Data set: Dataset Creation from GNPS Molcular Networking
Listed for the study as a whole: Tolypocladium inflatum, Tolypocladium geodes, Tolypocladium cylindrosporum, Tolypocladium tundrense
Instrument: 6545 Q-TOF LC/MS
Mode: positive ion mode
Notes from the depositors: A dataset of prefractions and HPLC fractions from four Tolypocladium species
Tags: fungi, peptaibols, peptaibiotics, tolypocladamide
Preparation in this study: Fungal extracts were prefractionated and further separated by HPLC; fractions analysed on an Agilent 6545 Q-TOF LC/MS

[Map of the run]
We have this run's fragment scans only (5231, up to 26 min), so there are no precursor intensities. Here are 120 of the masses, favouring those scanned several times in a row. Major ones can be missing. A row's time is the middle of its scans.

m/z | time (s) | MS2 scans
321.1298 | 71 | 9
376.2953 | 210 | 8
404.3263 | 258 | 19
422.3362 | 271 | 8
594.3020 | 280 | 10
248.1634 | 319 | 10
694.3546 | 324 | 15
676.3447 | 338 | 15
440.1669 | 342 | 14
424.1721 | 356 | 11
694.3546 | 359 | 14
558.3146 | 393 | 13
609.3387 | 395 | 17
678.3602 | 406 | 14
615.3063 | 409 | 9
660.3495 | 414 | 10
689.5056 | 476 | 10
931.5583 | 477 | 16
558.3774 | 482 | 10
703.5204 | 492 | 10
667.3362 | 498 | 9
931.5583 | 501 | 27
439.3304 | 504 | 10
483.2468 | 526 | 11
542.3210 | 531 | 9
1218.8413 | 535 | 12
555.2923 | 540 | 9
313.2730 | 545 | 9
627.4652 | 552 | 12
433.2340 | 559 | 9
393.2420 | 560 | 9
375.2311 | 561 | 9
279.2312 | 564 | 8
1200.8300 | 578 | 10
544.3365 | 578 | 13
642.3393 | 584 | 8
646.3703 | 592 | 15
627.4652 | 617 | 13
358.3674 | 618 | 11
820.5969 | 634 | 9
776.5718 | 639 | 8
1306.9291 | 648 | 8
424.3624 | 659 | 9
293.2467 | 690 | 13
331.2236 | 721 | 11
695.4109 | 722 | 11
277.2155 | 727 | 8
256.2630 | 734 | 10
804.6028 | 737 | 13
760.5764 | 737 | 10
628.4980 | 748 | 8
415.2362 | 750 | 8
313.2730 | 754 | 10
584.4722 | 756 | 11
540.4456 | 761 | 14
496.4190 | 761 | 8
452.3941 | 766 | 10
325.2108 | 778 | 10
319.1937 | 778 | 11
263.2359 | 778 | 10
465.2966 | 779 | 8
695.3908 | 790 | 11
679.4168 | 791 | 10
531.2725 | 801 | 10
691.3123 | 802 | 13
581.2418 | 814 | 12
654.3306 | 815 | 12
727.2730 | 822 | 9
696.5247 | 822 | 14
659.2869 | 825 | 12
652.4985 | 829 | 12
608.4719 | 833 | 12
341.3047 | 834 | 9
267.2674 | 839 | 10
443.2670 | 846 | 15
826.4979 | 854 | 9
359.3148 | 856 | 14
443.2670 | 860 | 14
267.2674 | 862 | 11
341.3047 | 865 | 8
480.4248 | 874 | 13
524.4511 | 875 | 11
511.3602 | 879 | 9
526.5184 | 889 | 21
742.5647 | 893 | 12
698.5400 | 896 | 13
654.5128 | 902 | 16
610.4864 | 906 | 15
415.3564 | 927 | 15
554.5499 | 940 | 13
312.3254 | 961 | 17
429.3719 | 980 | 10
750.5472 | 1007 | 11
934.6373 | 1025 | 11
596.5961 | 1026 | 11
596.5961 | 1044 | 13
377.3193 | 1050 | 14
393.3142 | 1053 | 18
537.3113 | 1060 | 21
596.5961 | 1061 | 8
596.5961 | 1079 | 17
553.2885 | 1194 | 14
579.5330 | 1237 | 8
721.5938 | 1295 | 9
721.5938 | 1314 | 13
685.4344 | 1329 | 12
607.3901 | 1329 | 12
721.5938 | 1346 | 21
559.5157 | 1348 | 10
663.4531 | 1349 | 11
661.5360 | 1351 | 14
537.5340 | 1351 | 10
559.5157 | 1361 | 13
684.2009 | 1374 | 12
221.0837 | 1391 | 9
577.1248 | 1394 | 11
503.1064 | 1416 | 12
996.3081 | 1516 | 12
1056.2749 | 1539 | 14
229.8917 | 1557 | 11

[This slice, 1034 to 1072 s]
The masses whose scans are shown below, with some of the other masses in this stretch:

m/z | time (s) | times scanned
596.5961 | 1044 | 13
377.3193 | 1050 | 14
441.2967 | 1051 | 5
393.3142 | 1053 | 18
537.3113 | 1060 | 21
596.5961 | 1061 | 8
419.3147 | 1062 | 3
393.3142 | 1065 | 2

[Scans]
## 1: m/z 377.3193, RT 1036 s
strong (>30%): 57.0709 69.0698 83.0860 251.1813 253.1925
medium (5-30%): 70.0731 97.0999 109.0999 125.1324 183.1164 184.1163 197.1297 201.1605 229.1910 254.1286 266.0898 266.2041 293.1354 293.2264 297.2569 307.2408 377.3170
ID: Ion formula C28H41+; adduct and structure open.
Fragment ions:
  m/z 377.3170 C28H41+ precursor
  m/z 307.2408 C23H31+ (loss of C5H10)
  m/z 297.2569 C22H33+ (loss of C6H8)
  m/z 293.2264 C22H29+ (loss of C6H12)
  m/z 266.2041 C20H26+•
  m/z 183.1164 C14H15+
  m/z 125.1324 C9H17+
  m/z 83.0860 C6H11+
  m/z 69.0698 C5H9+

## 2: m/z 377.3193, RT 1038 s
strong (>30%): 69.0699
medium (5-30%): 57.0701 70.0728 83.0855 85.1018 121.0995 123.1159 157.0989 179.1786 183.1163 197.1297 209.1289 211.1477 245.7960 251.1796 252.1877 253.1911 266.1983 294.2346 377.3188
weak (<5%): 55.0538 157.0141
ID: Ion formula probably C28H41+.
Fragment ions:
  m/z 377.3188 C28H41+ precursor
  m/z 252.1877 C19H24+•
  m/z 251.1796 C19H23+
  m/z 211.1477 C16H19+
  m/z 183.1163 C14H15+
  m/z 179.1786 C13H23+
  m/z 123.1159 C9H15+
  m/z 85.1018 C6H13+
  m/z 83.0855 C6H11+
  m/z 69.0699 C5H9+
  m/z 57.0701 C4H9+
  m/z 55.0538 C4H7+

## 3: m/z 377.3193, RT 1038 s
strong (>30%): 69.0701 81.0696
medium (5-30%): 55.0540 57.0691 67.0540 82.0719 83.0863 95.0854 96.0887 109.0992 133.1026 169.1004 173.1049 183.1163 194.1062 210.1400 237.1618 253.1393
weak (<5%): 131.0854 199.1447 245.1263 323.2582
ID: Ion formula C28H41+; adduct and structure open.
Fragment ions:
  m/z 183.1163 C14H15+
  m/z 169.1004 C13H13+
  m/z 131.0854 C10H11+
  m/z 95.0854 C7H11+
  m/z 83.0863 C6H11+
  m/z 81.0696 C6H9+
  m/z 69.0701 C5H9+
  m/z 67.0540 C5H7+
  m/z 57.0691 C4H9+
  m/z 55.0540 C4H7+

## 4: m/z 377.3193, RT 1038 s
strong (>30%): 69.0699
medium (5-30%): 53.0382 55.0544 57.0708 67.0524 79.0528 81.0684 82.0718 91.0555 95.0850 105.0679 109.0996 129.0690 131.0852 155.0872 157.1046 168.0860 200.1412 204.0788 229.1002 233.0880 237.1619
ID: Ion formula probably C28H41+.

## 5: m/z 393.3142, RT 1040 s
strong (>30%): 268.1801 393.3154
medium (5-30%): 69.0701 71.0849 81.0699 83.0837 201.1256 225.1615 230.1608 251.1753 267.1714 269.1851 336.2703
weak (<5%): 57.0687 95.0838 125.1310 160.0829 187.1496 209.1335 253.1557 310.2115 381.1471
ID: Ion formula probably C28H41O+. A better scan would help confirm this.

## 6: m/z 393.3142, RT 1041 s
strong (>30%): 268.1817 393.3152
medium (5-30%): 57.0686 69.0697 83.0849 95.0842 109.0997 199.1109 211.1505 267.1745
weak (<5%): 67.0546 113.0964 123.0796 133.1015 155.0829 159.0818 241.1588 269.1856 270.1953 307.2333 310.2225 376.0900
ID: Ion formula probably C28H41O+.
Ranked candidates for C28H44O3 [M+H-2H2O]+:
  Ergosterol peroxide, CC(C)C(C)C=CC(C)C1CCC2C1(C)CCC1C23C=CC2(CC(O)CCC12C)OO3 (0.25)
  3beta,5alpha-dihydroxyergosta-7,22-dien-6-one, CC(C)C(C)C=CC(C)C1CCC2C3=CC(=O)C4(O)CC(O)CCC4(C)C3CCC21C (0.22)
  not listed (0.53)
Fragment ions:
  m/z 393.3152 C28H41O+ precursor
  m/z 268.1817 C19H24O+•
  m/z 267.1745 C19H23O+
  m/z 241.1588 C17H21O+
  m/z 199.1109 C14H15O+
  m/z 133.1015 C10H13+
  m/z 123.0796 C8H11O+
  m/z 113.0964 C7H13O+
  m/z 83.0849 C6H11+
  m/z 69.0697 C5H9+
  m/z 67.0546 C5H7+

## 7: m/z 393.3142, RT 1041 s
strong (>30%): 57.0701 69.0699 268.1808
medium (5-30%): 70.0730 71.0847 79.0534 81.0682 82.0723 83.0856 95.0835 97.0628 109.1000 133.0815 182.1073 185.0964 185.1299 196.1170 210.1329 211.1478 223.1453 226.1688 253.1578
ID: Ion formula probably C28H41O+. A better scan would help confirm this.
Fragment ions:
  m/z 268.1808 C19H24O+•
  m/z 253.1578 C18H21O+
  m/z 211.1478 C16H19+
  m/z 185.0964 C13H13O+
  m/z 109.1000 C8H13+
  m/z 83.0856 C6H11+
  m/z 79.0534 C6H7+
  m/z 71.0847 C5H11+
  m/z 69.0699 C5H9+
  m/z 57.0701 C4H9+

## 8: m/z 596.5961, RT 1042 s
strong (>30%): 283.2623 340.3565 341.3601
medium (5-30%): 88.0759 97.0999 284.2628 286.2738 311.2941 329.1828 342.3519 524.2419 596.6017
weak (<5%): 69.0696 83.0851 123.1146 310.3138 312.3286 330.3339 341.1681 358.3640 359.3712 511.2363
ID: Ion formula C38H78NO3+; adduct and structure open. A better scan would help confirm this.
Fragment ions:
  m/z 596.6017 C38H78NO3+ precursor
  m/z 340.3565 C22H46NO+
  m/z 311.2941 C20H39O2+
  m/z 286.2738 C17H36NO2+
  m/z 283.2623 C18H35O2+
  m/z 83.0851 C6H11+

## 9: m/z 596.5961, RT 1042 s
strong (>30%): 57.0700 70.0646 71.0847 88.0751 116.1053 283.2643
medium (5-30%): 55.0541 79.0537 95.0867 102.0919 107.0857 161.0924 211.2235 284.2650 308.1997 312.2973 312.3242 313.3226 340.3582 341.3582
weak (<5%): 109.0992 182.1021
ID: Ion formula C38H78NO3+; adduct and structure open.
Fragment ions:
  m/z 340.3582 C22H46NO+
  m/z 312.3242 C20H42NO+
  m/z 283.2643 C18H35O2+
  m/z 107.0857 C8H11+
  m/z 79.0537 C6H7+
  m/z 71.0847 C5H11+
  m/z 57.0700 C4H9+
  m/z 55.0541 C4H7+

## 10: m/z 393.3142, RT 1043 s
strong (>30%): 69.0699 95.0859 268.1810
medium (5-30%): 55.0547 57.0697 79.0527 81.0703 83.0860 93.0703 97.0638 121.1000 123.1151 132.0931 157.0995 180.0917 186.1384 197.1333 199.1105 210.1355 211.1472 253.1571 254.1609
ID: Ion formula probably C28H41O+. A better scan would help confirm this.
Fragment ions:
  m/z 268.1810 C19H24O+•
  m/z 253.1571 C18H21O+
  m/z 211.1472 C16H19+
  m/z 199.1105 C14H15O+
  m/z 197.1333 C15H17+
  m/z 121.1000 C9H13+
  m/z 97.0638 C6H9O+
  m/z 95.0859 C7H11+
  m/z 93.0703 C7H9+
  m/z 83.0860 C6H11+
  m/z 81.0703 C6H9+
  m/z 69.0699 C5H9+
  m/z 57.0697 C4H9+
  m/z 55.0547 C4H7+

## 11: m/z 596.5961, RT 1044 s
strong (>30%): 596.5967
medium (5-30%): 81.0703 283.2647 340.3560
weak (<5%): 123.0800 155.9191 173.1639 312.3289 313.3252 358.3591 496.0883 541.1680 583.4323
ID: Ion formula probably C38H78NO3+.
Ranked candidates for C38H77NO3 [M+H]+:
  pentatriacontan-18-yl N-(2-hydroxyethyl)carbamate, CCCCCCCCCCCCCCCCCC(CCCCCCCCCCCCCCCCC)OC(=O)NCCO (0.17)
  N-(1,3-dihydroxyoctadecyl)icosanamide, CCCCCCCCCCCCCCCCCCCC(=O)NC(O)CC(O)CCCCCCCCCCCCCCC (0.03)
  not listed (0.80)
Fragment ions:
  m/z 596.5967 C38H78NO3+ precursor
  m/z 340.3560 C22H46NO+
  m/z 123.0800 C8H11O+
  m/z 81.0703 C6H9+

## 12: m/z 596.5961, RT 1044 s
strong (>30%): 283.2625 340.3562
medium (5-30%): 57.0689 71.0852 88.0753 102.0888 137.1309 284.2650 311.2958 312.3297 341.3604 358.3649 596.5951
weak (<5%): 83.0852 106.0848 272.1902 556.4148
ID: Ion formula probably C38H78NO3+.
Fragment ions:
  m/z 596.5951 C38H78NO3+ precursor
  m/z 340.3562 C22H46NO+
  m/z 311.2958 C20H39O2+
  m/z 283.2625 C18H35O2+
  m/z 88.0753 C4H10NO+
  m/z 71.0852 C5H11+
  m/z 57.0689 C4H9+

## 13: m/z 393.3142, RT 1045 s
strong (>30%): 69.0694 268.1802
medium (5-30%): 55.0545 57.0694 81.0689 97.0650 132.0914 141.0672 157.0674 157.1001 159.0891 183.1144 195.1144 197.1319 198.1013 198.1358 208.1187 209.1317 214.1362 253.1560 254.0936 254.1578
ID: [M+H]+ of C28H40O; best candidate, uncertain: Ergosta-4,6,8(14),22-tetraen-3-one, CC(C)C(C)C=CC(C)C1CCC2=C3C=CC4=CC(=O)CCC4(C)C3CCC21C.
Ranked candidates for C28H40O [M+H]+:
  Ergosta-4,6,8(14),22-tetraen-3-one, CC(C)C(C)C=CC(C)C1CCC2=C3C=CC4=CC(=O)CCC4(C)C3CCC21C (0.55)
  not listed (0.45)
Fragment ions:
  m/z 268.1802 C19H24O+•
  m/z 209.1317 C16H17+
  m/z 197.1319 C15H17+
  m/z 157.1001 C12H13+
  m/z 97.0650 C6H9O+
  m/z 81.0689 C6H9+
  m/z 69.0694 C5H9+
  m/z 57.0694 C4H9+
  m/z 55.0545 C4H7+

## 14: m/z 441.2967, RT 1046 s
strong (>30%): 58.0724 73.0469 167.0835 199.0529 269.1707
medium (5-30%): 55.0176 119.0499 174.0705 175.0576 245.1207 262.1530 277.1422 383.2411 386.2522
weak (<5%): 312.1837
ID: Ion formula probably C26H42NaO4+. A better scan would help confirm this.

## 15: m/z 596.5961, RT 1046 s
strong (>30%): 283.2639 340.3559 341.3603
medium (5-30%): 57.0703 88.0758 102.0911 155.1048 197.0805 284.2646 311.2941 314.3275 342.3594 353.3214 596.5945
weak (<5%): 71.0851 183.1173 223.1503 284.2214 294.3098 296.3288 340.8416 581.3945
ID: Ion formula probably C38H78NO3+.
Fragment ions:
  m/z 596.5945 C38H78NO3+ precursor
  m/z 340.3559 C22H46NO+
  m/z 311.2941 C20H39O2+
  m/z 283.2639 C18H35O2+
  m/z 102.0911 C5H12NO+
  m/z 88.0758 C4H10NO+
  m/z 71.0851 C5H11+
  m/z 57.0703 C4H9+

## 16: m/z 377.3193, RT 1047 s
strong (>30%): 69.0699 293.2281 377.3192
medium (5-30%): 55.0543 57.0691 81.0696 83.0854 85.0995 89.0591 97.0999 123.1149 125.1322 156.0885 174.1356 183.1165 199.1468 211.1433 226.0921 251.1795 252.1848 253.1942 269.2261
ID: Ion formula C28H41+; adduct and structure open.
Ranked candidates for C28H44O2 [M+H-2H2O]+:
  CC(C)C(C)C=CC(C)C1CC=C2C3=C(CCC21C)C1(C)CCC(O)CC1(O)CC3 (in silico) (0.09)
  5,6-Epoxyergosterol, CC(C)C(C)C=CC(C)C1CCC2C3=CC4OC45CC(O)CCC5(C)C3CCC21C (0.07)
  CC(C)C(C)C=CC(C)C1CCC2C3=CC(O)C4CC(O)CCC4(C)C3=CCC21C (in silico) (0.03)
  not listed (0.81)
Fragment ions:
  m/z 377.3192 C28H41+ precursor
  m/z 269.2261 C20H29+
  m/z 253.1942 C19H25+
  m/z 251.1795 C19H23+
  m/z 199.1468 C15H19+
  m/z 183.1165 C14H15+
  m/z 125.1322 C9H17+
  m/z 83.0854 C6H11+
  m/z 81.0696 C6H9+
  m/z 69.0699 C5H9+
  m/z 57.0691 C4H9+
  m/z 55.0543 C4H7+

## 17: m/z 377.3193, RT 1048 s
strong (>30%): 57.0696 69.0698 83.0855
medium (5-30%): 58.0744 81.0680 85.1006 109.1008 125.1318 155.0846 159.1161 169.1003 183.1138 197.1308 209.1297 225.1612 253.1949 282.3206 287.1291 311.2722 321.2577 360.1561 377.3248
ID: C28H41+; most likely C28H44O2 as [M+H-2H2O]+. No structure assigned. Likely class: Steroids and steroid derivatives.
Ranked candidates for C28H44O2 [M+H-2H2O]+:
  5,6-Epoxyergosterol, CC(C)C(C)C=CC(C)C1CCC2C3=CC4OC45CC(O)CCC5(C)C3CCC21C (0.19)
  CC(C)C(C)C=CC(C)C1CCC2C3=CCC4(O)CC(O)CCC4(C)C3=CCC21C (in silico) (0.04)
  CC(C)C(C)C=CC(C)C1CCC2C3=CC(O)C4=CC(O)CCC4(C)C3CCC21C (in silico) (0.04)
  not listed (0.73)
Fragment ions:
  m/z 321.2577 C24H33+ (loss of C4H8)
  m/z 311.2722 C23H35+ (loss of C5H6)
  m/z 253.1949 C19H25+
  m/z 169.1003 C13H13+
  m/z 159.1161 C12H15+
  m/z 155.0846 C12H11+
  m/z 125.1318 C9H17+
  m/z 109.1008 C8H13+
  m/z 85.1006 C6H13+
  m/z 83.0855 C6H11+
  m/z 69.0698 C5H9+
  m/z 57.0696 C4H9+

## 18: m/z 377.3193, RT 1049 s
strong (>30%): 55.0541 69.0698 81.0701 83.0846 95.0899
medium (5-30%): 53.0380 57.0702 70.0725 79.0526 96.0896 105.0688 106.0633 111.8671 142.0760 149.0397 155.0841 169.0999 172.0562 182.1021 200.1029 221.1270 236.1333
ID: Ion formula probably C28H41+. A better scan would help confirm this.
Fragment ions:
  m/z 169.0999 C13H13+
  m/z 105.0688 C8H9+
  m/z 83.0846 C6H11+
  m/z 81.0701 C6H9+
  m/z 69.0698 C5H9+
  m/z 57.0702 C4H9+
  m/z 55.0541 C4H7+
  m/z 53.0380 C4H5+

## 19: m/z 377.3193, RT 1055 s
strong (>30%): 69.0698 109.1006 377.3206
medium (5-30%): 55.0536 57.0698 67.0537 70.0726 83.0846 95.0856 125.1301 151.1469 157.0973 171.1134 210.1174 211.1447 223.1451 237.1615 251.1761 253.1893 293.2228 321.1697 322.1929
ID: Ion formula C28H41+; adduct and structure open.
Fragment ions:
  m/z 377.3206 C28H41+ precursor
  m/z 151.1469 C11H19+
  m/z 109.1006 C8H13+
  m/z 95.0856 C7H11+
  m/z 83.0846 C6H11+
  m/z 69.0698 C5H9+
  m/z 67.0537 C5H7+
  m/z 57.0698 C4H9+
  m/z 55.0536 C4H7+

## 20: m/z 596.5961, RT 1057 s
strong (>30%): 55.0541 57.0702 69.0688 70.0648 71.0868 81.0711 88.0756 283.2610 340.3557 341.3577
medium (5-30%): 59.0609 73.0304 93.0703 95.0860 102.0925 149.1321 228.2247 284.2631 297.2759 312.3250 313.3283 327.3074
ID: Ion formula C38H78NO3+; adduct and structure open.
Fragment ions:
  m/z 340.3557 C22H46NO+
  m/z 312.3250 C20H42NO+
  m/z 283.2610 C18H35O2+
  m/z 149.1321 C11H17+
  m/z 95.0860 C7H11+
  m/z 93.0703 C7H9+
  m/z 69.0688 C5H9+
  m/z 57.0702 C4H9+
  m/z 55.0541 C4H7+

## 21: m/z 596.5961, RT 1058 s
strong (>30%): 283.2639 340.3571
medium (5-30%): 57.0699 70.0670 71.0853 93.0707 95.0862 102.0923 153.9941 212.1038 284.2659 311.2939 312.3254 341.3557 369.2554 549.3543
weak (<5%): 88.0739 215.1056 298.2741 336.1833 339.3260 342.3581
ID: Ion formula C38H78NO3+; adduct and structure open.
Fragment ions:
  m/z 340.3571 C22H46NO+
  m/z 312.3254 C20H42NO+
  m/z 311.2939 C20H39O2+
  m/z 283.2639 C18H35O2+
  m/z 95.0862 C7H11+
  m/z 93.0707 C7H9+
  m/z 71.0853 C5H11+
  m/z 57.0699 C4H9+

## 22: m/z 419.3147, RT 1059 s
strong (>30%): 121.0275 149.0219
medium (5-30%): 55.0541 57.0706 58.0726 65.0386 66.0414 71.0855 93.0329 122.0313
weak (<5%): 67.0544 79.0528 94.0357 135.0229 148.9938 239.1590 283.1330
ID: [M+H]+ of Diisononyl phthalate (C26H42O4); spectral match. CC(C)CCCCCCOC(=O)c1ccccc1C(=O)OCCCCCCC(C)C No standard was run, so an isomer is possible.
Fragment ions:
  m/z 121.0275 C7H5O2+
  m/z 93.0329 C6H5O+
  m/z 71.0855 C5H11+
  m/z 65.0386 C5H5+
  m/z 57.0706 C4H9+

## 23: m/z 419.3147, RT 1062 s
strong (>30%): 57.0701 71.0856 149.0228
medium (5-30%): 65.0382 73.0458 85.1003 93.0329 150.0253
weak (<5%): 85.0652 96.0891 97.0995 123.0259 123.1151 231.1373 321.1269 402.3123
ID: Level 2: Diisononyl phthalate | C26H42O4 | [M+H]+ | CC(C)CCCCCCOC(=O)c1ccccc1C(=O)OCCCCCCC(C)C Stereochemistry is not determined.
Fragment ions:
  m/z 149.0228 C8H5O3+
  m/z 85.1003 C6H13+
  m/z 71.0856 C5H11+
  m/z 65.0382 C5H5+
  m/z 57.0701 C4H9+

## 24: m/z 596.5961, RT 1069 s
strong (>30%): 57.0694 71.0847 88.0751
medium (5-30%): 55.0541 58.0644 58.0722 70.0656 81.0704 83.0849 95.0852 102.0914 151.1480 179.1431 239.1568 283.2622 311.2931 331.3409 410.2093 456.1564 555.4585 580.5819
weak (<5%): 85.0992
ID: Ion formula C38H78NO3+; adduct and structure open.
Fragment ions:
  m/z 311.2931 C20H39O2+
  m/z 283.2622 C18H35O2+
  m/z 179.1431 C12H19O+
  m/z 151.1480 C11H19+
  m/z 95.0852 C7H11+
  m/z 83.0849 C6H11+
  m/z 81.0704 C6H9+
  m/z 71.0847 C5H11+
  m/z 57.0694 C4H9+
  m/z 55.0541 C4H7+

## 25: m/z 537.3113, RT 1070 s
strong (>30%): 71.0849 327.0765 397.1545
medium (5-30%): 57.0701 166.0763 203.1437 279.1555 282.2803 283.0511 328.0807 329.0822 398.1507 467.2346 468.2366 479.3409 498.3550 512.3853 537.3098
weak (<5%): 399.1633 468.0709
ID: C33H46O4P+; most likely C33H45O4P as [M+H]+. No structure assigned. Likely class: Organic phosphoric acids and derivatives.
Ranked candidates for C33H45O4P [M+H]+:
  tris[4-(2-methylbutan-2-yl)phenyl] phosphate, CCC(C)(C)c1ccc(OP(=O)(Oc2ccc(C(C)(C)CC)cc2)Oc2ccc(C(C)(C)CC)cc2)cc1 (0.39)
  tris[2-(2-methylbutan-2-yl)phenyl] phosphate, CCC(C)(C)c1ccccc1OP(=O)(Oc1ccccc1C(C)(C)CC)Oc1ccccc1C(C)(C)CC (0.14)
  not listed (0.47)
Fragment ions:
  m/z 537.3098 C33H46O4P+ precursor
  m/z 467.2346 C28H36O4P+ (loss of C5H10)
  m/z 397.1545 C23H26O4P+
  m/z 327.0765 C18H16O4P+
  m/z 283.0511 C16H12O3P+
  m/z 203.1437 C14H19O+
  m/z 71.0849 C5H11+
  m/z 57.0701 C4H9+

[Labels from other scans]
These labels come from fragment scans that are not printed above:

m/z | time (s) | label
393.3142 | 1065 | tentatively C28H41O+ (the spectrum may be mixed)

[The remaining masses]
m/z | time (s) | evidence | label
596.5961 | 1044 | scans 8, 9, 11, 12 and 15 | probably C38H78NO3+
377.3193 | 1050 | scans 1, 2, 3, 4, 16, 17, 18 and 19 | probably C28H44O2 [M+H-2H2O]+
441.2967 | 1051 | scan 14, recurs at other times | tentatively C26H42NaO4+ (perhaps background, or a peak's tail)
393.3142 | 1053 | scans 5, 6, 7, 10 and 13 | tentatively Ergosta-4,6,8(14),22-tetraen-3-one, C28H40O [M+H]+
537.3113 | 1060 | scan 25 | probably C33H45O4P [M+H]+
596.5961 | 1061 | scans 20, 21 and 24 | C38H78NO3+
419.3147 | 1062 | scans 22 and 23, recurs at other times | putatively Diisononyl phthalate or an isomer, C26H42O4 [M+H]+, usually a lab contaminant (perhaps background, or a peak's tail)